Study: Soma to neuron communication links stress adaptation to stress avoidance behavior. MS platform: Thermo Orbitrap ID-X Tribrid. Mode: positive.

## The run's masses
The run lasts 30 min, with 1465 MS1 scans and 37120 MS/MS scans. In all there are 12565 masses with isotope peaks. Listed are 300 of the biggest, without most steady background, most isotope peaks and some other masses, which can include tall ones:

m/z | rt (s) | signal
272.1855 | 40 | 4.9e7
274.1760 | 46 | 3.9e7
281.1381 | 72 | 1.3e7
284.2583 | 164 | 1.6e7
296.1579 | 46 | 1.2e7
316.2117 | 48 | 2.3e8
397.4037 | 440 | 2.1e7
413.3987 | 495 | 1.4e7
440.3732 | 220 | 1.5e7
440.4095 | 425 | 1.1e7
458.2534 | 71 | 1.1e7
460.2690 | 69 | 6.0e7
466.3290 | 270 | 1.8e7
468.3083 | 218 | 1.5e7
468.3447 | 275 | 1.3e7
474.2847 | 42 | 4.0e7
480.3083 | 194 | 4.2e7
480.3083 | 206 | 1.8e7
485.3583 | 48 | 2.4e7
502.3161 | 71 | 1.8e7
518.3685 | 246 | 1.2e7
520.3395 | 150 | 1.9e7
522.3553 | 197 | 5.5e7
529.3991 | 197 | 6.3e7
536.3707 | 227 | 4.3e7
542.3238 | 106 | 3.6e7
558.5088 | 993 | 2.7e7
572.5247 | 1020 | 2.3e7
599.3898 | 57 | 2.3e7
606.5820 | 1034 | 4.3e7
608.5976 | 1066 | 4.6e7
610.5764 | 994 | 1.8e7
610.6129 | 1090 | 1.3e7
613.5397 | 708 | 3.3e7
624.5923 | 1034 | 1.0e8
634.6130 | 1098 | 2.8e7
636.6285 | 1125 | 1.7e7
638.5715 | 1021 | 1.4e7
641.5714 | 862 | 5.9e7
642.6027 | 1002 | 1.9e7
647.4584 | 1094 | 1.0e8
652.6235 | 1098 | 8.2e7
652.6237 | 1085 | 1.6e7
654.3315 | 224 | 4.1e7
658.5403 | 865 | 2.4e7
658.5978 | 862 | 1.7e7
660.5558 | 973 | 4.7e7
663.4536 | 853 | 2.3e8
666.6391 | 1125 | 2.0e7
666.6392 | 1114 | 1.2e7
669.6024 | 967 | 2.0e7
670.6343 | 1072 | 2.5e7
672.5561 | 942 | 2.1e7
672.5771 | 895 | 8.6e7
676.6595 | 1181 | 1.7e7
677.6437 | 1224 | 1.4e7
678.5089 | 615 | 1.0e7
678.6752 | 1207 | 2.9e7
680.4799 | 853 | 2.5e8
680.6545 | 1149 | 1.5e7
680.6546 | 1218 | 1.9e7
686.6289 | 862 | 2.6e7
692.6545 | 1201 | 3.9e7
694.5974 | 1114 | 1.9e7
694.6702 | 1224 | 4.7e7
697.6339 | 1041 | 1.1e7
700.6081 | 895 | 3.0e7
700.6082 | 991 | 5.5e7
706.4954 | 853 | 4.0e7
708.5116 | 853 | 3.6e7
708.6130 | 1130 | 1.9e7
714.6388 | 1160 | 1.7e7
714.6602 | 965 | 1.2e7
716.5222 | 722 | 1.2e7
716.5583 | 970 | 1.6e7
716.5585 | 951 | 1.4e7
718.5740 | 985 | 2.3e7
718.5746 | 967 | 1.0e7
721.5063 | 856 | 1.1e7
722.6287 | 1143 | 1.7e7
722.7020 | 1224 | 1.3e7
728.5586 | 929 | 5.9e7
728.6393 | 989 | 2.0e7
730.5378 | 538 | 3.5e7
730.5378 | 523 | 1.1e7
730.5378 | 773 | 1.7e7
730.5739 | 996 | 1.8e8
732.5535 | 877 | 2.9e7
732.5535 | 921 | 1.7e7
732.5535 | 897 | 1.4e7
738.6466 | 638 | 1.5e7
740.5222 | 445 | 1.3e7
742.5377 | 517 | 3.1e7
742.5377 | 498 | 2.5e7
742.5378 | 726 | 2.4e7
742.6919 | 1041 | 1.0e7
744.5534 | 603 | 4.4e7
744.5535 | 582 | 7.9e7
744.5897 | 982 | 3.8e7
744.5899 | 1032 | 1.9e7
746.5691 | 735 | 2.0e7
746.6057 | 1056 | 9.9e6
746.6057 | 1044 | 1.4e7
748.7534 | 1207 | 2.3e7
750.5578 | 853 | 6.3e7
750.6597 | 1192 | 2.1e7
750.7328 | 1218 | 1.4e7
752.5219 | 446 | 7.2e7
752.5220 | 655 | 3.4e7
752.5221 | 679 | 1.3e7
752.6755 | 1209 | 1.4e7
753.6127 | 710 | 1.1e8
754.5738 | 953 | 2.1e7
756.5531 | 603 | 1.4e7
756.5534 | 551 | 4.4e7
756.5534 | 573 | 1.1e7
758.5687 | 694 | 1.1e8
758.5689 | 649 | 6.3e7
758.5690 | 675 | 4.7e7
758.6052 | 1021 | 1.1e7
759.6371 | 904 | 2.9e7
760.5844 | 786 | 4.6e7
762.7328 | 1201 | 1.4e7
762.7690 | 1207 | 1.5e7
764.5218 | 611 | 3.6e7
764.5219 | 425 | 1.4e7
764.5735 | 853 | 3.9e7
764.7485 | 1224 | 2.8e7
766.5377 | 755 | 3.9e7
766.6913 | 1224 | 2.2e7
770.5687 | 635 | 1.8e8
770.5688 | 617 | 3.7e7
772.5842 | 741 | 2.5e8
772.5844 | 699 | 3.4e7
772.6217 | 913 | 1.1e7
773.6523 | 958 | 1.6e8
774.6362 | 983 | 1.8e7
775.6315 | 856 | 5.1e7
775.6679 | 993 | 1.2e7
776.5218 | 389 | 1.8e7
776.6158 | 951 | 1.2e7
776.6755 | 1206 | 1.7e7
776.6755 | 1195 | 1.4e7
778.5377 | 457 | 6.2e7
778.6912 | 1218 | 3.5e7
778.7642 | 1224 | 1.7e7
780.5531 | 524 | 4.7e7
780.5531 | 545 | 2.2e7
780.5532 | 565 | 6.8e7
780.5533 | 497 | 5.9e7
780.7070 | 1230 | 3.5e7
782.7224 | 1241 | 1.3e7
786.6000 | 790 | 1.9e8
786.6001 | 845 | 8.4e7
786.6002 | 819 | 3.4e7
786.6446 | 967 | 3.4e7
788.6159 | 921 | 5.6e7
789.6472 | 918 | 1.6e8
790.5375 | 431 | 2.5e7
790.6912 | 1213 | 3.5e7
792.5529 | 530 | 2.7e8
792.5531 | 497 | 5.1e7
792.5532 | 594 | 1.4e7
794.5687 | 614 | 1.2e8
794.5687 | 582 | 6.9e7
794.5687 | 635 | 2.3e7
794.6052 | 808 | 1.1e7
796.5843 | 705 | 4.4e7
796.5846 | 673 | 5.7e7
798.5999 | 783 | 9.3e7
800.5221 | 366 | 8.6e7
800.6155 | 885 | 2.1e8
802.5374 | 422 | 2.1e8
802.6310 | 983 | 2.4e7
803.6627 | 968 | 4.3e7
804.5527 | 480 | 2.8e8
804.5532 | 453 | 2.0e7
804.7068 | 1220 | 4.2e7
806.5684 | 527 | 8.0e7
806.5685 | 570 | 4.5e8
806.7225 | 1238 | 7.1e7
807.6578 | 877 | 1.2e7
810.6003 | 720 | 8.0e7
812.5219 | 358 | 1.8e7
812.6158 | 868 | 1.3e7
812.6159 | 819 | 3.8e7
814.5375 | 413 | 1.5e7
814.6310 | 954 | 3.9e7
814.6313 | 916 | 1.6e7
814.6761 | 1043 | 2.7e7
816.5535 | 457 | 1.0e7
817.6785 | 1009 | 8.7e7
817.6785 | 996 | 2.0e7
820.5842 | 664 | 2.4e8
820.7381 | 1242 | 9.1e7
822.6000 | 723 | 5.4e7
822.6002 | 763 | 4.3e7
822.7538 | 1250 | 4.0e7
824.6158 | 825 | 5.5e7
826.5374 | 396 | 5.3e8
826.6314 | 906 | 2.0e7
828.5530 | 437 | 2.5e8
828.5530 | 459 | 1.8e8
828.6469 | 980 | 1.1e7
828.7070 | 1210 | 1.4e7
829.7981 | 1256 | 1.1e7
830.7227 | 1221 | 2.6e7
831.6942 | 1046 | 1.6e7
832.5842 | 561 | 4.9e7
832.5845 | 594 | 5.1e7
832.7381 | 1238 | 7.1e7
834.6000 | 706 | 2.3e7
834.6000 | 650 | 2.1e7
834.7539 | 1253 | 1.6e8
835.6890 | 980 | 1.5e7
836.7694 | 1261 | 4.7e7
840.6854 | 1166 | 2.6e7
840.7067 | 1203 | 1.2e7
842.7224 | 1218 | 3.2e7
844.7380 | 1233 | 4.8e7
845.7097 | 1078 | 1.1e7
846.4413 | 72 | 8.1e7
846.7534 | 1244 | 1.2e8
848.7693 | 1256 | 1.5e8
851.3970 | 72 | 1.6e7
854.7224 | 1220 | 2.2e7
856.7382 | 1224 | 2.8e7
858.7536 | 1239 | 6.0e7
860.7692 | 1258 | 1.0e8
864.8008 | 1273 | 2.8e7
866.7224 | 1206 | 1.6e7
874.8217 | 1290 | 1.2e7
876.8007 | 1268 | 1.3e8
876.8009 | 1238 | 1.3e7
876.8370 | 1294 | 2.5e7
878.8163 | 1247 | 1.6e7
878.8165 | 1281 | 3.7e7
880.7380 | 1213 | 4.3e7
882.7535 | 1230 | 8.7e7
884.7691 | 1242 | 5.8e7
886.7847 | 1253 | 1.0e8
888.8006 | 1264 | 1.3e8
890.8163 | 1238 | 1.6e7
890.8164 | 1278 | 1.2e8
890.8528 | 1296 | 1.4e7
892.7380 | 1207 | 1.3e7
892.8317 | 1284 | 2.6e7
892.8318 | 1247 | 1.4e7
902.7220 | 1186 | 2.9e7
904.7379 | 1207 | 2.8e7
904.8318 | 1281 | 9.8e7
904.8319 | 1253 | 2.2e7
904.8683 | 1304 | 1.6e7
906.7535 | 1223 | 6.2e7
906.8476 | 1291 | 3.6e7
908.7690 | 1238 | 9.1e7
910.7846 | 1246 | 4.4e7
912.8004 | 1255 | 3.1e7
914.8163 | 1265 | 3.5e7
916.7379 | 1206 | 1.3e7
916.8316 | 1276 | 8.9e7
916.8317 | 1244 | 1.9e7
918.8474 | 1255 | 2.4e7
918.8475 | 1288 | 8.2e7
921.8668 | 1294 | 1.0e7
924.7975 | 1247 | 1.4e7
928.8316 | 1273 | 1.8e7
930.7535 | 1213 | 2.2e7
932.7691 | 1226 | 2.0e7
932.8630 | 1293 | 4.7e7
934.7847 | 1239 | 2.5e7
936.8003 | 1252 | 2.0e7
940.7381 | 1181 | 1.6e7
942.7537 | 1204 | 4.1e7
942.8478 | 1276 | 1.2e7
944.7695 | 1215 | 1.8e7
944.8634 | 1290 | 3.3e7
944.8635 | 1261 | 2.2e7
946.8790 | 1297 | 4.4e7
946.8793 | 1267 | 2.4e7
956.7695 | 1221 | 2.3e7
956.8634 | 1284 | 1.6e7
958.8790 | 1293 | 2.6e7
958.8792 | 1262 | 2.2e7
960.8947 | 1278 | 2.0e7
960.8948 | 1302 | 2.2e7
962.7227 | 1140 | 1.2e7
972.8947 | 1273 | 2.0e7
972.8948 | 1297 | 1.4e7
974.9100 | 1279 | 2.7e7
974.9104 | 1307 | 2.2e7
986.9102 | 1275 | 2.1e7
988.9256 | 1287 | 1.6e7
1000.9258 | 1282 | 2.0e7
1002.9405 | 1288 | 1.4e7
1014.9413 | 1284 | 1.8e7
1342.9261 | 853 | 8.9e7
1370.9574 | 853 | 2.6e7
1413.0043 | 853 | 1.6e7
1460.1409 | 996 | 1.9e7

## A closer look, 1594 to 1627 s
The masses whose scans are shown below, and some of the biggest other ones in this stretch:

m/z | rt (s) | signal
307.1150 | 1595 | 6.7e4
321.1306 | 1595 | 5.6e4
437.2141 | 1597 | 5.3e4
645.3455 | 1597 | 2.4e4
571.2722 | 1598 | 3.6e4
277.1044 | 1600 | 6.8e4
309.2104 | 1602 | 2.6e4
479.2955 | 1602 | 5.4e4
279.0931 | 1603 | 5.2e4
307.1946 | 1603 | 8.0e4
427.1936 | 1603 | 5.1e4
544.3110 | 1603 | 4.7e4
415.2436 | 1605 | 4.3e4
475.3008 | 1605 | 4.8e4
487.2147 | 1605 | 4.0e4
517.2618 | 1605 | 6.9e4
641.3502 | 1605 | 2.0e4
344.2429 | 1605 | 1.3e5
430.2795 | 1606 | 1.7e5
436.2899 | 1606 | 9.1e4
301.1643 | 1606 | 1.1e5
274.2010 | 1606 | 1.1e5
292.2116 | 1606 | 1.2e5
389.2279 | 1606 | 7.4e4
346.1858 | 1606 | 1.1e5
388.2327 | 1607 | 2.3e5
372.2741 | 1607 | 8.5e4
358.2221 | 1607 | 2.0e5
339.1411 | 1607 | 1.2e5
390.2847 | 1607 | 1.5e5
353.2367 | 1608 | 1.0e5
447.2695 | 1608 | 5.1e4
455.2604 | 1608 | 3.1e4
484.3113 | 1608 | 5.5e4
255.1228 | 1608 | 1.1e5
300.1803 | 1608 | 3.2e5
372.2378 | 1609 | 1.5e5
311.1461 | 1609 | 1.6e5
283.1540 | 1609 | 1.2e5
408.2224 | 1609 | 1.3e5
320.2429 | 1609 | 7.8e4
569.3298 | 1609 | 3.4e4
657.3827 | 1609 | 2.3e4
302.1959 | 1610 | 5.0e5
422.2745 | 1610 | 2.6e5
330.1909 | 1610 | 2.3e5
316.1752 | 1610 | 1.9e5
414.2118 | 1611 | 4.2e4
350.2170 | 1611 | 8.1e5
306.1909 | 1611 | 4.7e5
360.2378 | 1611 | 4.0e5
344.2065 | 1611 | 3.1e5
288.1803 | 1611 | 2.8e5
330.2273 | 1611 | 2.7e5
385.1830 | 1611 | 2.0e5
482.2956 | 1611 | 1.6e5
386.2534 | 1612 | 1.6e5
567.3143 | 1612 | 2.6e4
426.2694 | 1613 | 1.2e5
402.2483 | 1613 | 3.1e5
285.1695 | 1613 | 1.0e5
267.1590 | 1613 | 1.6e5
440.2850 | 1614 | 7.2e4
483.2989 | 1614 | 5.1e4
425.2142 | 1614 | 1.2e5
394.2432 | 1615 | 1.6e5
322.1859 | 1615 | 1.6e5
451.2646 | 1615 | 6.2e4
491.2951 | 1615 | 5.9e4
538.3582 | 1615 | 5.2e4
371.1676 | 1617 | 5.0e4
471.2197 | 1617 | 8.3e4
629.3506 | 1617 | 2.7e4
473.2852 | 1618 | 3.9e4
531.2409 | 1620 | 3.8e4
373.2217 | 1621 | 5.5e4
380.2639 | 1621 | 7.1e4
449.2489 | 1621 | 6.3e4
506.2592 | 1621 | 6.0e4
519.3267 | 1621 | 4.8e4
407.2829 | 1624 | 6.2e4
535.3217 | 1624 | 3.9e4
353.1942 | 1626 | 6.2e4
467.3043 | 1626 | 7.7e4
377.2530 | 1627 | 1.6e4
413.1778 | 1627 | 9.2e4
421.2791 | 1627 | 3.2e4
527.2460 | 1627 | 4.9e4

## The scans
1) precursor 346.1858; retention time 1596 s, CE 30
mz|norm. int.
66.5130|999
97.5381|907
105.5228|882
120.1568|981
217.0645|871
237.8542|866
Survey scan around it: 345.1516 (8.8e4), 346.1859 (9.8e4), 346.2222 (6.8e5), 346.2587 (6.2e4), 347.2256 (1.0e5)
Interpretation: Ion formula probably C16H28NO7+. This scan alone may not settle the call. Some main peaks are unassigned, so the spectrum may be mixed. The spectrum may be mixed.

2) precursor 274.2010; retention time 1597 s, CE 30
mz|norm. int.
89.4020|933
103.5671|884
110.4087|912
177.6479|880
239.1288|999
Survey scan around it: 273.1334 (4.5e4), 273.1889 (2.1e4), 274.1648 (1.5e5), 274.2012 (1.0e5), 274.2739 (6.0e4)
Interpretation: Composition C14H28NO4+; not identified further. This scan alone may not settle the call. Some main peaks are unassigned, so the spectrum may be mixed. The spectrum may be mixed.

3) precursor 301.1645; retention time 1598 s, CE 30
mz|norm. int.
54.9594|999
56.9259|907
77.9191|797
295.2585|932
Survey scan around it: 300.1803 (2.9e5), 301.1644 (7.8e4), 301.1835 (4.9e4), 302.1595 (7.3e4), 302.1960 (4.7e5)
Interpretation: Ion formula probably C15H25O6+. Another ion of the same compound would help confirm this. Some main peaks are unassigned, so the spectrum may be mixed.

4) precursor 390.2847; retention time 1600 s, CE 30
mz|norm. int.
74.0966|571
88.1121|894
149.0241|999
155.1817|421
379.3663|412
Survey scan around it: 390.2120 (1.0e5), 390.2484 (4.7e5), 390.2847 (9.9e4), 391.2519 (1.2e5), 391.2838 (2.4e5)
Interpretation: Ion formula probably C20H40NO6+. Another ion of the same compound would help confirm this. The spectrum may be mixed.

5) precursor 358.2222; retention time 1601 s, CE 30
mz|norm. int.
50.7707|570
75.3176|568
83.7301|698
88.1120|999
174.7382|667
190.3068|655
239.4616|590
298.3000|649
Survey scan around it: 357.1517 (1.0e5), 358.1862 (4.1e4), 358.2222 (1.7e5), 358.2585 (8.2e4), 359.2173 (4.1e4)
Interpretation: Ion formula probably C18H32NO6+. Another ion of the same compound would help confirm this. Some main peaks are unassigned, so the spectrum may be mixed.

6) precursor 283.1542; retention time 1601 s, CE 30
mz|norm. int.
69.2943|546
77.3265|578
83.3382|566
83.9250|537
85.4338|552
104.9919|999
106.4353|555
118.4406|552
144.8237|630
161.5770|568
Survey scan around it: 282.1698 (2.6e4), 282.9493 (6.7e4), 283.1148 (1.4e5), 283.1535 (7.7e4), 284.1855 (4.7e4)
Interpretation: Composition C15H23O5+; not identified further. May be an in-source fragment. Some main peaks are unassigned, so the spectrum may be mixed. The spectrum may be mixed.

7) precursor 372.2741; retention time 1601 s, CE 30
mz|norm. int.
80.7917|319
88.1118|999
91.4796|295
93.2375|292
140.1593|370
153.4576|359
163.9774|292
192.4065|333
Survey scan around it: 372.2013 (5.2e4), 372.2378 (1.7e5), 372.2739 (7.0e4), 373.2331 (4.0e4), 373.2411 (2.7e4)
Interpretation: Ion formula probably C20H38NO5+. Some main peaks are unassigned, so the spectrum may be mixed. The spectrum may be mixed.

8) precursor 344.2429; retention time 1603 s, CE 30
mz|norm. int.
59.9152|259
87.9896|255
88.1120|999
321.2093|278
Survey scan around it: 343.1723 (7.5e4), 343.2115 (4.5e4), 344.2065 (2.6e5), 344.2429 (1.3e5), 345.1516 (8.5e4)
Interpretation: Composition C18H34NO5+; not identified further.
Fragment ions: 88.1120 = C5H14N+

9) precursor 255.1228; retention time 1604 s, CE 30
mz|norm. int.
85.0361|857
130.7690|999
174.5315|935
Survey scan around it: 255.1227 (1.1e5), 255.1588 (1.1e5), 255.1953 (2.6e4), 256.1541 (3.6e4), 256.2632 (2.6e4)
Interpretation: Ion formula probably C13H19O5+. Another ion of the same compound would help confirm this. Some main peaks are unassigned, so the spectrum may be mixed. The spectrum may be mixed.

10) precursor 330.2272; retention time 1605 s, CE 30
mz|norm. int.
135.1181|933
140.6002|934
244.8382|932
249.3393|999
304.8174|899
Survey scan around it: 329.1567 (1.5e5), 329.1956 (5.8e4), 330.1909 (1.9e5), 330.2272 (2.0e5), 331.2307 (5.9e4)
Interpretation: Composition C17H32NO5+; not identified further. This scan alone may not settle the call. Some main peaks are unassigned, so the spectrum may be mixed. The spectrum may be mixed.

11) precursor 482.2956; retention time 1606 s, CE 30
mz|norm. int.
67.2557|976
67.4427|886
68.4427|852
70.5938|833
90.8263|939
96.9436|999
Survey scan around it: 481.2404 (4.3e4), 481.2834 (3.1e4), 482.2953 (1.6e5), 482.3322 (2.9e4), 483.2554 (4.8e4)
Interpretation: Ion formula probably C22H44NO10+. Another ion of the same compound would help confirm this. Some main peaks are unassigned, so the spectrum may be mixed.

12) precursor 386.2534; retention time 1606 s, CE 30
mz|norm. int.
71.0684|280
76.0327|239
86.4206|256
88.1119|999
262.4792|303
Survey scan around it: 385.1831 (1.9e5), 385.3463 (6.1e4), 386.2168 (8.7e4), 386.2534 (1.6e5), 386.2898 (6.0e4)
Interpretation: Ion formula probably C20H36NO6+. Some main peaks are unassigned, so the spectrum may be mixed. The spectrum may be mixed.

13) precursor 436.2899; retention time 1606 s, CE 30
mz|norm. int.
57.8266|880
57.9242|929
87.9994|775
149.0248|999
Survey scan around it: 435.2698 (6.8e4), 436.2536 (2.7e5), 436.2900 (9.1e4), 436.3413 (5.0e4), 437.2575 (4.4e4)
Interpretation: Ion formula probably C21H42NO8+. Another ion of the same compound would help confirm this. Some main peaks are unassigned, so the spectrum may be mixed. The spectrum may be mixed.

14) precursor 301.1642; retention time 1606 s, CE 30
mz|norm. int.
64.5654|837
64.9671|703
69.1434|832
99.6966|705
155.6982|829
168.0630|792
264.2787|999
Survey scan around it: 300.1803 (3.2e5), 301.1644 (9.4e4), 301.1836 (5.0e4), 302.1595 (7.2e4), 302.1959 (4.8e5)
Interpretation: Ion formula probably C15H25O6+. Another ion of the same compound would help confirm this. Some main peaks are unassigned, so the spectrum may be mixed.

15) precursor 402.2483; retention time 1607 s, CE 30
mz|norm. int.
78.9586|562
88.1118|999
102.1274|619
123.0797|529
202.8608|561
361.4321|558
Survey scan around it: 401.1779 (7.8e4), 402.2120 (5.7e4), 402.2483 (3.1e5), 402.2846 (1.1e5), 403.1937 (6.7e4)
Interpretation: Ion formula probably C20H36NO7+. Another ion of the same compound would help confirm this.
Fragment ions: 88.1118 = C5H14N+; 102.1274 = C6H16N+; 123.0797 = C8H11O+

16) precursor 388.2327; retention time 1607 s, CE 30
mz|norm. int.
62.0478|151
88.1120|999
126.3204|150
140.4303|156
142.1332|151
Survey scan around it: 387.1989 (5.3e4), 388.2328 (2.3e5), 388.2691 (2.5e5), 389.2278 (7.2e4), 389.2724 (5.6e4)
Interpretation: Ion formula probably C19H34NO7+. Another ion of the same compound would help confirm this. The spectrum may be mixed.
Fragment ions: 88.1120 = C5H14N+

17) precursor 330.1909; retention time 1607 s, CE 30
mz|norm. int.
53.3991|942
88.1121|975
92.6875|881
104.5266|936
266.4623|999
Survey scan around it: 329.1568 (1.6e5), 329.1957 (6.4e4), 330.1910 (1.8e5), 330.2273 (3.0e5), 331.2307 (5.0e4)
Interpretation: Ion formula probably C16H28NO6+. This scan alone may not settle the call. Some main peaks are unassigned, so the spectrum may be mixed. The spectrum may be mixed.

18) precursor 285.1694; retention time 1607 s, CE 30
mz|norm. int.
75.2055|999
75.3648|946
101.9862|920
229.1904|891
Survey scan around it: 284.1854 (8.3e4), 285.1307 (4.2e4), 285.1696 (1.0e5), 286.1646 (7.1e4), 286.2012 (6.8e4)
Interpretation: Ion formula probably C15H25O5+. Another ion of the same compound would help confirm this. Some main peaks are unassigned, so the spectrum may be mixed.

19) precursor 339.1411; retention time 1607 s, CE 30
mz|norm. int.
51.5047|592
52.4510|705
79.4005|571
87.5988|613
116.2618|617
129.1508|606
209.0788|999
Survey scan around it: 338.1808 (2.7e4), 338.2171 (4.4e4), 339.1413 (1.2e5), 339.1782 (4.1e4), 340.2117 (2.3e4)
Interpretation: Ion formula probably C15H24NaO7+. This scan alone may not settle the call. Some main peaks are unassigned, so the spectrum may be mixed.

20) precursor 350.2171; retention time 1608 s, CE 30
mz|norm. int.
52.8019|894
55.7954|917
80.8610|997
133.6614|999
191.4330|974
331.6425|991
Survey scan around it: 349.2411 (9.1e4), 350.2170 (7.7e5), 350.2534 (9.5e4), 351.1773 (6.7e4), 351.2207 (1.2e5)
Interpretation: Ion formula probably C16H32NO7+. This scan alone may not settle the call. Some main peaks are unassigned, so the spectrum may be mixed.

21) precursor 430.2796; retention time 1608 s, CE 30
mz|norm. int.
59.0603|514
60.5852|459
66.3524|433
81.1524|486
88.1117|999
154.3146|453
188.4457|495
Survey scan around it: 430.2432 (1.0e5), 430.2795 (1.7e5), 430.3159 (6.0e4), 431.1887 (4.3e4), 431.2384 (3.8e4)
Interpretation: Ion formula probably C22H40NO7+. Another ion of the same compound would help confirm this. Some main peaks are unassigned, so the spectrum may be mixed. The spectrum may be mixed.

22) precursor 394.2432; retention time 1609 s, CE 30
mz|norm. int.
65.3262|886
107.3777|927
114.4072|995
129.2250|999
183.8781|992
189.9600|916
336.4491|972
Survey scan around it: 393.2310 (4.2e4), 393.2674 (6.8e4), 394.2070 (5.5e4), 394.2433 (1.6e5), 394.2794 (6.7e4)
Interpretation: Ion formula probably C18H36NO8+. Another ion of the same compound would help confirm this. Some main peaks are unassigned, so the spectrum may be mixed.

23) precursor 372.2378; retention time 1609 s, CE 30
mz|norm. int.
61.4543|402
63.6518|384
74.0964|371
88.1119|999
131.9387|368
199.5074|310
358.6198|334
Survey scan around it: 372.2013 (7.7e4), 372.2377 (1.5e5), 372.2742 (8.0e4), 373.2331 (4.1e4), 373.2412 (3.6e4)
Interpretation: Ion formula probably C19H34NO6+. Another ion of the same compound would help confirm this. Some main peaks are unassigned, so the spectrum may be mixed. The spectrum may be mixed.

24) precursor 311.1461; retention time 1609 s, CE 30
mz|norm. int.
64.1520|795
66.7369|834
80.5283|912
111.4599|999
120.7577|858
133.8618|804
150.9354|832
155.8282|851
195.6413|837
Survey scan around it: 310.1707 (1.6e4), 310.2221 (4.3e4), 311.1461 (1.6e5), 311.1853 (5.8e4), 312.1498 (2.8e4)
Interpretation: Ion formula probably C14H24NaO6+. Another ion of the same compound would help confirm this. Some main peaks are unassigned, so the spectrum may be mixed.

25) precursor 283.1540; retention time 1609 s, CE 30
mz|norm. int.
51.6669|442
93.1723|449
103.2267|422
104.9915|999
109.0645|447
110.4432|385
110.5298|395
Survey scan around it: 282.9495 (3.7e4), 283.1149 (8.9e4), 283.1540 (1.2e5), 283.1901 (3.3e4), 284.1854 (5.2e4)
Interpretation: Ion formula probably C15H23O5+. Another ion of the same compound would help confirm this. Some main peaks are unassigned, so the spectrum may be mixed. The spectrum may be mixed.

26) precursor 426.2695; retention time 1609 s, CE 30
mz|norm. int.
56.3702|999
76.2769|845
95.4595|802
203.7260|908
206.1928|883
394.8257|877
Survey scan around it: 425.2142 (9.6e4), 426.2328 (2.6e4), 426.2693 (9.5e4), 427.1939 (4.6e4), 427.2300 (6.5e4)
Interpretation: Ion formula probably C19H40NO9+. Another ion of the same compound would help confirm this. Some main peaks are unassigned, so the spectrum may be mixed.

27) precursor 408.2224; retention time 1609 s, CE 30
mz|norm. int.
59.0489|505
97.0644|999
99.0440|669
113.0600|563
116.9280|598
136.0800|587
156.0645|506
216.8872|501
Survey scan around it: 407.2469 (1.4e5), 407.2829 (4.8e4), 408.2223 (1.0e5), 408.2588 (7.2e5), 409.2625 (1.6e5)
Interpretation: Ion formula probably C18H34NO9+. Another ion of the same compound would help confirm this. The spectrum may be mixed.
Fragment ions: 59.0489 = C3H7O+; 97.0644 = C6H9O+; 99.0440 = C5H7O2+; 113.0600 = C6H9O2+; 156.0645 = C7H10NO3+

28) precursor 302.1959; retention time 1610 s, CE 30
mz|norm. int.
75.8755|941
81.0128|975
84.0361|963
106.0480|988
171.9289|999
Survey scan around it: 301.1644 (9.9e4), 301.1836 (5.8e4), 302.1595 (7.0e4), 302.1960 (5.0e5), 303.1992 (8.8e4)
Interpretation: Ion formula probably C15H28NO5+. This scan alone may not settle the call. Some main peaks are unassigned, so the spectrum may be mixed.

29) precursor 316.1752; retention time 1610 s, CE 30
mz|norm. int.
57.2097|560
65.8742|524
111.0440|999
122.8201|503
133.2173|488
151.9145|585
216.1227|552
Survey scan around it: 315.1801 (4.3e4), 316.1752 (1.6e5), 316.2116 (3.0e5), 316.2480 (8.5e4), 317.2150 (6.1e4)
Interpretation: Ion formula probably C15H26NO6+. Some main peaks are unassigned, so the spectrum may be mixed. The spectrum may be mixed.

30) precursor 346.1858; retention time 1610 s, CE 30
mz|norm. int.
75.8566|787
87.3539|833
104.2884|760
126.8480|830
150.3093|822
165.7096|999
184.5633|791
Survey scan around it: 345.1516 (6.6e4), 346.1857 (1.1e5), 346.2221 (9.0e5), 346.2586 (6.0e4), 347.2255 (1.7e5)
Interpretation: Ion formula probably C16H28NO7+. This scan alone may not settle the call. Some main peaks are unassigned, so the spectrum may be mixed. The spectrum may be mixed.

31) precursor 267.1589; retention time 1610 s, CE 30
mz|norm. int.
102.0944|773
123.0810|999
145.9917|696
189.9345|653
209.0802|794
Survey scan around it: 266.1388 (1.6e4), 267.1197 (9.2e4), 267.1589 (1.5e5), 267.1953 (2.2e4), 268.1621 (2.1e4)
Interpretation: Composition C15H23O4+; not identified further.

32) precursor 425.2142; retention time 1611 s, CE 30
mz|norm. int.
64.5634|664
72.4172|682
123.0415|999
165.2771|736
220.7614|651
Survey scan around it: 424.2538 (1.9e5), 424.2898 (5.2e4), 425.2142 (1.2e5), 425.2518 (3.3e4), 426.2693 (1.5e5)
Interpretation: Ion formula probably C20H34NaO8+. Another ion of the same compound would help confirm this. Some main peaks are unassigned, so the spectrum may be mixed.

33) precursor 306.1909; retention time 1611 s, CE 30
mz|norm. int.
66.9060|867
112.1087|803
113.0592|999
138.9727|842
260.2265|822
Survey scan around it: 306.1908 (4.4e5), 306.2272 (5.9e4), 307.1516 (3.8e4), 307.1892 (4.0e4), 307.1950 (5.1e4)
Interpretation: Ion formula probably C14H28NO6+. Some main peaks are unassigned, so the spectrum may be mixed.

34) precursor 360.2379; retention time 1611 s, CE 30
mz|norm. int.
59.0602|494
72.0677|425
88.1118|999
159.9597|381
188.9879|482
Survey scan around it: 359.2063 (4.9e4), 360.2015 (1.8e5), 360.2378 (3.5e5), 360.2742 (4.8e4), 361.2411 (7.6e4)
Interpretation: Ion formula probably C18H34NO6+. This scan alone may not settle the call. Some main peaks are unassigned, so the spectrum may be mixed.

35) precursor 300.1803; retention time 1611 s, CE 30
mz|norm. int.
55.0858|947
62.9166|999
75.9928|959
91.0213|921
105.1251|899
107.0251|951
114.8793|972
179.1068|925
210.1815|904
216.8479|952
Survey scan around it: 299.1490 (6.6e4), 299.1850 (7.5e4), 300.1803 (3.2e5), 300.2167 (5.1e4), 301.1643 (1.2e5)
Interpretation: Ion formula probably C15H26NO5+. Some main peaks are unassigned, so the spectrum may be mixed.

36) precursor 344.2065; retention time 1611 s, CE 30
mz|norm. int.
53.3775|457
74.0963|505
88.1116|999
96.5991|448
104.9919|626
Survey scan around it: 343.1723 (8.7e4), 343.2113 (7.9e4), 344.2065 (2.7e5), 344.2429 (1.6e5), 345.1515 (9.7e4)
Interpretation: Ion formula probably C17H30NO6+. This scan alone may not settle the call. Some main peaks are unassigned, so the spectrum may be mixed. The spectrum may be mixed.

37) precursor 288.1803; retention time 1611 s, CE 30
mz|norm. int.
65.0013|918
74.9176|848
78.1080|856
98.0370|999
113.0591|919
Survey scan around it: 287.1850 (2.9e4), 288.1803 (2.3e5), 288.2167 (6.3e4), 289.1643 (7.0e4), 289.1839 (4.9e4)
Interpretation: Ion formula probably C14H26NO5+. This scan alone may not settle the call.

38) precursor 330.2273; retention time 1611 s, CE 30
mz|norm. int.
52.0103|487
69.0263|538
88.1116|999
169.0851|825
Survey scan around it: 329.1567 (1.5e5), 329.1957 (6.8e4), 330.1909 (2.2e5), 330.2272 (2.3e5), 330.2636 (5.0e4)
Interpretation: Composition C17H32NO5+; not identified further.
Fragment ions: 88.1116 = C5H14N+; 169.0851 = C9H13O3+

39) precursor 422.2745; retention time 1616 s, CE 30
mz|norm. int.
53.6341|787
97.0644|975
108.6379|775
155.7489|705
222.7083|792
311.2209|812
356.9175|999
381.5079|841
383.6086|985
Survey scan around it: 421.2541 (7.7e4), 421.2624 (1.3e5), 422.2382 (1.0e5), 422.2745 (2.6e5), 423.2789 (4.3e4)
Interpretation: Ion formula probably C20H40NO8+. Another ion of the same compound would help confirm this. Some main peaks are unassigned, so the spectrum may be mixed.

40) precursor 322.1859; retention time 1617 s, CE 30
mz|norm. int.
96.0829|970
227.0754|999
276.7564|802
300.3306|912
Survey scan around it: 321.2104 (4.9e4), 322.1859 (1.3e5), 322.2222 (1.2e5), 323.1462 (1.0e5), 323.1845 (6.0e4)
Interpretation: Ion formula probably C14H28NO7+. This scan alone may not settle the call. Some main peaks are unassigned, so the spectrum may be mixed. The spectrum may be mixed.

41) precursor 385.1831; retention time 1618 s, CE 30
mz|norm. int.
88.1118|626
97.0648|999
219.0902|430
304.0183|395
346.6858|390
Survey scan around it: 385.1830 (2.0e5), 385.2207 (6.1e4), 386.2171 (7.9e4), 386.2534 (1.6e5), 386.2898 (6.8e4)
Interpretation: Ion formula probably C17H30NaO8+. Another ion of the same compound would help confirm this. Some main peaks are unassigned, so the spectrum may be mixed.

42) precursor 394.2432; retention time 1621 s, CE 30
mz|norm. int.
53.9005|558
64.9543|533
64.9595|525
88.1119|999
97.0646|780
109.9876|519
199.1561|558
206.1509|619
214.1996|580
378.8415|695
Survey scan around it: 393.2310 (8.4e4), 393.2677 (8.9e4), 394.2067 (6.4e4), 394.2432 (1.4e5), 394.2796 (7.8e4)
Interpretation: Ion formula probably C18H36NO8+. Another ion of the same compound would help confirm this.
Fragment ions: 88.1119 = C5H14N+; 97.0646 = C6H9O+; 109.9876 = C4NO3+

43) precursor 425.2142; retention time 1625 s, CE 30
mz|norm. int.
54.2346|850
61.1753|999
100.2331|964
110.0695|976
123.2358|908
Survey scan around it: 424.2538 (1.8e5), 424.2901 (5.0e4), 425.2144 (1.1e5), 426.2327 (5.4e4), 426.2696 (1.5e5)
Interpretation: Ion formula probably C20H34NaO8+. Another ion of the same compound would help confirm this. Some main peaks are unassigned, so the spectrum may be mixed.

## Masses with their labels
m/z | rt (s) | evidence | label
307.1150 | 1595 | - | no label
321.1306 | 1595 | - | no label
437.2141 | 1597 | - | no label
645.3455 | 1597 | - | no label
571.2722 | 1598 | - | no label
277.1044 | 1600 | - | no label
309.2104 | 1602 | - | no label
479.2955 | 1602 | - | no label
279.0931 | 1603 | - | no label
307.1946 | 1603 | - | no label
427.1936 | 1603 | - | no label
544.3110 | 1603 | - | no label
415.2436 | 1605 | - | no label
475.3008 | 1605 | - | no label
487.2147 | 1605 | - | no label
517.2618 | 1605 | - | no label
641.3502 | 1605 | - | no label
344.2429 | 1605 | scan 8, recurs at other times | C18H34NO5+ (perhaps background, or a peak's tail)
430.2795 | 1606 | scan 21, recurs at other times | tentatively C22H40NO7+ (the spectrum may be mixed) (perhaps background, or a peak's tail)
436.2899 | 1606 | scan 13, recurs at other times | tentatively C21H42NO8+ (the spectrum may be mixed) (perhaps background, or a peak's tail)
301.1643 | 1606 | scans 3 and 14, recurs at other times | tentatively C15H25O6+ (the spectrum may be mixed) (perhaps background, or a peak's tail)
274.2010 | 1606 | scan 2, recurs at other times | probably C14H28NO4+ (the spectrum may be mixed) (perhaps background, or a peak's tail)
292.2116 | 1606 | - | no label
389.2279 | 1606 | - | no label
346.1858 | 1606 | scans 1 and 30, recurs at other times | tentatively C16H28NO7+ (the spectrum may be mixed) (perhaps background, or a peak's tail)
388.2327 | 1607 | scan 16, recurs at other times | tentatively C19H34NO7+ (the spectrum may be mixed) (perhaps background, or a peak's tail)
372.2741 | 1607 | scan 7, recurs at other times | tentatively C20H38NO5+ (the spectrum may be mixed) (perhaps background, or a peak's tail)
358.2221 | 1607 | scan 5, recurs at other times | tentatively C18H32NO6+ (the spectrum may be mixed) (perhaps background, or a peak's tail)
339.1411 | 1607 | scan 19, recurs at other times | tentatively C15H24NaO7+ (the spectrum may be mixed) (perhaps background, or a peak's tail)
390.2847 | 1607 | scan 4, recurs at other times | tentatively C20H40NO6+ (the spectrum may be mixed) (perhaps background, or a peak's tail)
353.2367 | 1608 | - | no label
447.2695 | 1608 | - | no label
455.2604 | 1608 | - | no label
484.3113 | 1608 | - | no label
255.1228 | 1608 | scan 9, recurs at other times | tentatively C13H19O5+ (the spectrum may be mixed) (perhaps background, or a peak's tail)
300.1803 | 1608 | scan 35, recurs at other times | tentatively C15H26NO5+ (the spectrum may be mixed) (perhaps background, or a peak's tail)
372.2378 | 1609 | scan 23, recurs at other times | tentatively C19H34NO6+ (the spectrum may be mixed) (perhaps background, or a peak's tail)
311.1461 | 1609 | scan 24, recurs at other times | tentatively C14H24NaO6+ (the spectrum may be mixed) (perhaps background, or a peak's tail)
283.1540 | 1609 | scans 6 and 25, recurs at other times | probably C15H23O5+ (the spectrum may be mixed) (perhaps background, or a peak's tail)
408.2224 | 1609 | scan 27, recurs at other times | tentatively C18H34NO9+ (the spectrum may be mixed) (perhaps background, or a peak's tail)
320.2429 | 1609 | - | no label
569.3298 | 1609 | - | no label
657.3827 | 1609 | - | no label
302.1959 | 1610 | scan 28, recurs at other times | tentatively C15H28NO5+ (the spectrum may be mixed) (perhaps background, or a peak's tail)
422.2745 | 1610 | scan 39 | tentatively C20H40NO8+ (the spectrum may be mixed)
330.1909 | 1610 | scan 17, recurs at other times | tentatively C16H28NO6+ (the spectrum may be mixed) (perhaps background, or a peak's tail)
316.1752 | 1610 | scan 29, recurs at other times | tentatively C15H26NO6+ (the spectrum may be mixed) (perhaps background, or a peak's tail)
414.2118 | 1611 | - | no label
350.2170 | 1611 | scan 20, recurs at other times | tentatively C16H32NO7+ (the spectrum may be mixed) (perhaps background, or a peak's tail)
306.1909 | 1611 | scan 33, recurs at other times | tentatively C14H28NO6+ (the spectrum may be mixed) (perhaps background, or a peak's tail)
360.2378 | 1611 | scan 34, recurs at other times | tentatively C18H34NO6+ (the spectrum may be mixed) (perhaps background, or a peak's tail)
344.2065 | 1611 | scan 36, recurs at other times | tentatively C17H30NO6+ (the spectrum may be mixed) (perhaps background, or a peak's tail)
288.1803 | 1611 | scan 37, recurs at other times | tentatively C14H26NO5+ (perhaps background, or a peak's tail)
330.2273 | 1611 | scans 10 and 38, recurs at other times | probably C17H32NO5+ (the spectrum may be mixed) (perhaps background, or a peak's tail)
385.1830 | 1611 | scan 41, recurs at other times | tentatively C17H30NaO8+ (the spectrum may be mixed) (perhaps background, or a peak's tail)
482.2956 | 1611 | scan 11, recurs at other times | tentatively C22H44NO10+ (the spectrum may be mixed) (perhaps background, or a peak's tail)
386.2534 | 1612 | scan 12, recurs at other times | tentatively C20H36NO6+ (the spectrum may be mixed) (perhaps background, or a peak's tail)
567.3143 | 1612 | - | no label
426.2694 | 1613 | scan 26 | tentatively C19H40NO9+ (the spectrum may be mixed)
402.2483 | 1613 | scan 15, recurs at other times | tentatively C20H36NO7+ (perhaps background, or a peak's tail)
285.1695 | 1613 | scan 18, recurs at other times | tentatively C15H25O5+ (the spectrum may be mixed) (perhaps background, or a peak's tail)
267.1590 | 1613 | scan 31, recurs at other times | probably C15H23O4+ (perhaps background, or a peak's tail)
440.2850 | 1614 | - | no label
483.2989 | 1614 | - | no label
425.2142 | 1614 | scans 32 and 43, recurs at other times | tentatively C20H34NaO8+ (the spectrum may be mixed) (perhaps background, or a peak's tail)
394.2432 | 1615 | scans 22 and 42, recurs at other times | tentatively C18H36NO8+ (the spectrum may be mixed) (perhaps background, or a peak's tail)
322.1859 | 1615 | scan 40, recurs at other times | tentatively C14H28NO7+ (the spectrum may be mixed) (perhaps background, or a peak's tail)
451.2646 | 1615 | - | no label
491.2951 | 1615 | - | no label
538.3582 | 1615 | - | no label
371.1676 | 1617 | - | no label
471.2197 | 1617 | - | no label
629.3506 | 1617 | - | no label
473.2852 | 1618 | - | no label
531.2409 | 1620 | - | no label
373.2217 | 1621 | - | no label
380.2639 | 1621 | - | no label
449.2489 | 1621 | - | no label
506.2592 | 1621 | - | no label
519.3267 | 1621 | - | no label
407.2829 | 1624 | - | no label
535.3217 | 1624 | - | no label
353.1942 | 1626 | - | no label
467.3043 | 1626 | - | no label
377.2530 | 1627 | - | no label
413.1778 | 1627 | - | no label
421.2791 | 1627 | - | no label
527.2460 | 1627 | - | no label